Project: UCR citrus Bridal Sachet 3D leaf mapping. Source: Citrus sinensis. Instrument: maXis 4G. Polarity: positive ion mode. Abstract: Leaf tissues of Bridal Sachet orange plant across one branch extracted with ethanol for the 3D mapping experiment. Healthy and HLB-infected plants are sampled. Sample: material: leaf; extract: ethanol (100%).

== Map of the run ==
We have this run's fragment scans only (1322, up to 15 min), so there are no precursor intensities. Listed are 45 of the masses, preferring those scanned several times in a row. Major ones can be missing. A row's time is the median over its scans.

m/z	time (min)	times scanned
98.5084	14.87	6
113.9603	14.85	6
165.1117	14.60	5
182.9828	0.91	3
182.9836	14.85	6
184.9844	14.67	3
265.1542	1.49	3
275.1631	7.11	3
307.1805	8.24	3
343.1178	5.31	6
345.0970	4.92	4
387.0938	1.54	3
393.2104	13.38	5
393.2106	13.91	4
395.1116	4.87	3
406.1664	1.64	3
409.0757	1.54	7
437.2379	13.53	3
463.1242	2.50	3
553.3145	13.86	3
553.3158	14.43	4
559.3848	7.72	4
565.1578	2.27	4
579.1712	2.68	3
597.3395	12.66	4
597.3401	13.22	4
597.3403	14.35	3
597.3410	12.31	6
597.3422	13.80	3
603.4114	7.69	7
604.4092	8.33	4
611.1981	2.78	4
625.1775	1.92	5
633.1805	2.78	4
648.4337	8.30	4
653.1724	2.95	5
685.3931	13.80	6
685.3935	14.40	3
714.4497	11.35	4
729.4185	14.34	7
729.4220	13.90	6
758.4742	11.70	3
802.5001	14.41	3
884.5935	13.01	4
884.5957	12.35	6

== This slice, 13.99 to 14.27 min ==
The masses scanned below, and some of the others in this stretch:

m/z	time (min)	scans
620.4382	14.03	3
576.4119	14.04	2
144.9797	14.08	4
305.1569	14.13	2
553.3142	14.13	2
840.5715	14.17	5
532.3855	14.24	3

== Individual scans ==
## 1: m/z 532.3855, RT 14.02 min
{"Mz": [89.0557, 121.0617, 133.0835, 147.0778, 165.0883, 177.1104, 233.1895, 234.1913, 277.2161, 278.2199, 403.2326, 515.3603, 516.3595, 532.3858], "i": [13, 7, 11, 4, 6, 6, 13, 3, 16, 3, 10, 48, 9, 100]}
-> [M+NH4]+ of C28H50O8, probably CC(C)(C)CC(C)(C)c1ccc(OCCOCCOCCOCCOCCOCCOCCO)cc1.
Fragment ions: 532.3858: C28H54NO8+ precursor; 515.3603: C28H51O8+ (NH3 lost); 403.2326: C20H35O8+ (piece *c1ccc(OCCOCCOCCOCCOCCOCCOCCO)cc1); 277.2161: C18H29O2+ (piece *CCOCCOc1ccc(C(C)(C)CC(C)(C)C)cc1)
Ranked candidates for C28H50O8 [M+NH4]+: CC(C)(C)CC(C)(C)c1ccc(OCCOCCOCCOCCOCCOCCOCCO)cc1 76%; CCCCCC(C)(C)c1ccc(OCCOCCOCCOCCOCCOCCOCCO)cc1 4%; other 20%

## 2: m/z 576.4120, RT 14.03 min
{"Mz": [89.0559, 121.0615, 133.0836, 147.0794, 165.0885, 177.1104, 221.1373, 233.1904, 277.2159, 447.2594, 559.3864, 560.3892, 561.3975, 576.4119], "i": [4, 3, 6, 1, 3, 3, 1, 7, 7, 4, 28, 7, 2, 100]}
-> [M+NH4]+ of C30H54O9, probably Anapoe-X-114, CC(C)(C)CC(C)(C)c1ccc(OCCOCCOCCOCCOCCOCCOCCOCCO)cc1.
Fragment ions: 576.4119: C30H58NO9+ precursor; 559.3864: C30H55O9+ (NH3 lost); 447.2594: C22H39O9+ (piece *c1ccc(OCCOCCOCCOCCOCCOCCOCCOCCO)cc1); 277.2159: C18H29O2+ (piece *CCOCCOc1ccc(C(C)(C)CC(C)(C)C)cc1); 221.1373: C10H21O5+ (piece *CCOCCOCCOCCOCCO); 177.1104: C8H17O4+ (piece *CCOCCOCCOCCO); 147.0794: C10H11O+
Ranked candidates for C30H54O9 [M+NH4]+: Anapoe-X-114, CC(C)(C)CC(C)(C)c1ccc(OCCOCCOCCOCCOCCOCCOCCOCCO)cc1 75%; CCCCCCCCc1ccc(OCCOCCOCCOCCOCCOCCOCCOCCO)cc1 4%; other 21%

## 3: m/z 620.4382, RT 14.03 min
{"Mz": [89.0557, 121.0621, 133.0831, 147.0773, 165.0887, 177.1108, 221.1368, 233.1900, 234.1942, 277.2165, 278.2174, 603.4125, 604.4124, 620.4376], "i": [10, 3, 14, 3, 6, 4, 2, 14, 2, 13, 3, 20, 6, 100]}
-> Tentatively Igepal CA, CC(C)(C)CC(C)(C)c1ccc(OCCOCCOCCOCCOCCOCCOCCOCCOCCO)cc1 (C32H58O10, [M+NH4]+).
Fragment ions: 620.4376: C32H62NO10+ precursor; 603.4125: C32H59O10+ (NH3 lost); 277.2165: C18H29O2+; 221.1368: C10H21O5+; 177.1108: C8H17O4+
Ranked candidates for C32H58O10 [M+NH4]+: Igepal CA, CC(C)(C)CC(C)(C)c1ccc(OCCOCCOCCOCCOCCOCCOCCOCCOCCO)cc1 58%; CCCCCCCCc1ccc(OCCOCCOCCOCCOCCOCCOCCOCCOCCO)cc1 13%; other 29%

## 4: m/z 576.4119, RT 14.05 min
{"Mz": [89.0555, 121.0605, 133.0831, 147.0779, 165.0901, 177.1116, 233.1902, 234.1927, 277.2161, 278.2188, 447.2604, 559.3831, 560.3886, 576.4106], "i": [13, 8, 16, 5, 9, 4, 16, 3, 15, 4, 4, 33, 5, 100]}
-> [M+NH4]+ of C30H54O9, probably Anapoe-X-114, CC(C)(C)CC(C)(C)c1ccc(OCCOCCOCCOCCOCCOCCOCCOCCO)cc1.
Fragment ions: 576.4106: C30H58NO9+ precursor; 559.3831: C30H55O9+ (NH3 lost); 447.2604: C22H39O9+ (piece *c1ccc(OCCOCCOCCOCCOCCOCCOCCOCCO)cc1); 277.2161: C18H29O2+ (piece *CCOCCOc1ccc(C(C)(C)CC(C)(C)C)cc1); 177.1116: C8H17O4+ (piece *CCOCCOCCOCCO)
Ranked candidates for C30H54O9 [M+NH4]+: Anapoe-X-114, CC(C)(C)CC(C)(C)c1ccc(OCCOCCOCCOCCOCCOCCOCCOCCO)cc1 74%; CCCCCCCCc1ccc(OCCOCCOCCOCCOCCOCCOCCOCCO)cc1 4%; other 22%

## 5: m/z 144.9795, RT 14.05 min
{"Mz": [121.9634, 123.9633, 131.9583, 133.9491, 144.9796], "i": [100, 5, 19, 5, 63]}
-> Likely inorganic or metal-containing ion. This scan alone may not settle the call.

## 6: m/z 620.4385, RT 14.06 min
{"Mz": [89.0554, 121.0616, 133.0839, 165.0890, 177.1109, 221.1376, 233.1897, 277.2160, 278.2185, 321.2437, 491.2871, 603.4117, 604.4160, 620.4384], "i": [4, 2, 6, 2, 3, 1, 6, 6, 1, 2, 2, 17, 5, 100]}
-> Tentatively Igepal CA, CC(C)(C)CC(C)(C)c1ccc(OCCOCCOCCOCCOCCOCCOCCOCCOCCO)cc1 (C32H58O10, [M+NH4]+).
Fragment ions: 620.4384: C32H62NO10+ precursor; 603.4117: C32H59O10+ (NH3 lost); 491.2871: C24H43O10+ (C8H19N lost); 277.2160: C18H29O2+; 221.1376: C10H21O5+; 177.1109: C8H17O4+
Ranked candidates for C32H58O10 [M+NH4]+: Igepal CA, CC(C)(C)CC(C)(C)c1ccc(OCCOCCOCCOCCOCCOCCOCCOCCOCCO)cc1 60%; CCCCCCCCc1ccc(OCCOCCOCCOCCOCCOCCOCCOCCOCCO)cc1 13%; other 27%

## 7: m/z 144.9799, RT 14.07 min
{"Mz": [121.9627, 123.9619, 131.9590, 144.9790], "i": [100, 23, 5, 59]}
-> Likely inorganic or metal-containing ion. This scan alone may not settle the call.

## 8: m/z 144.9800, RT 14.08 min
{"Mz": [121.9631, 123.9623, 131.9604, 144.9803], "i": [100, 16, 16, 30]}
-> Likely inorganic or metal-containing ion. This scan alone may not settle the call.

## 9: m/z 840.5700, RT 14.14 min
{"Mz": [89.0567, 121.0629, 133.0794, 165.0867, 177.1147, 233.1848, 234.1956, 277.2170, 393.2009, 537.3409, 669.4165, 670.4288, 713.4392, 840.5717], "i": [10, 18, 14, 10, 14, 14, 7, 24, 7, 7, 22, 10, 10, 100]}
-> Tentative composition C42H82NO15+. This spectrum alone may not be enough to confirm it.

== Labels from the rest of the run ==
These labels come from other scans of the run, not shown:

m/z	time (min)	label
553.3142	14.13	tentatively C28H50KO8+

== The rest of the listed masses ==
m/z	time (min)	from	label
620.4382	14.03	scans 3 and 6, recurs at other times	tentatively Igepal CA, C32H58O10 [M+NH4]+, usually a lab contaminant (perhaps background, or a peak's tail)
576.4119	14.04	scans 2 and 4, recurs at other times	likely Anapoe-X-114, C30H54O9 [M+NH4]+, usually a lab contaminant (perhaps background, or a peak's tail)
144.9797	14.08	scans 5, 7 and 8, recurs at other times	probably an inorganic or metal-containing ion (perhaps background, or a peak's tail)
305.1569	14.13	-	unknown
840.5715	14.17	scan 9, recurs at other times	tentatively C42H82NO15+ (perhaps background, or a peak's tail)
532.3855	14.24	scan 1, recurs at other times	likely CC(C)(C)CC(C)(C)c1ccc(OCCOCCOCCOCCOCCOCCOCCO)cc1, C28H50O8 [M+NH4]+, usually a lab contaminant (perhaps background, or a peak's tail)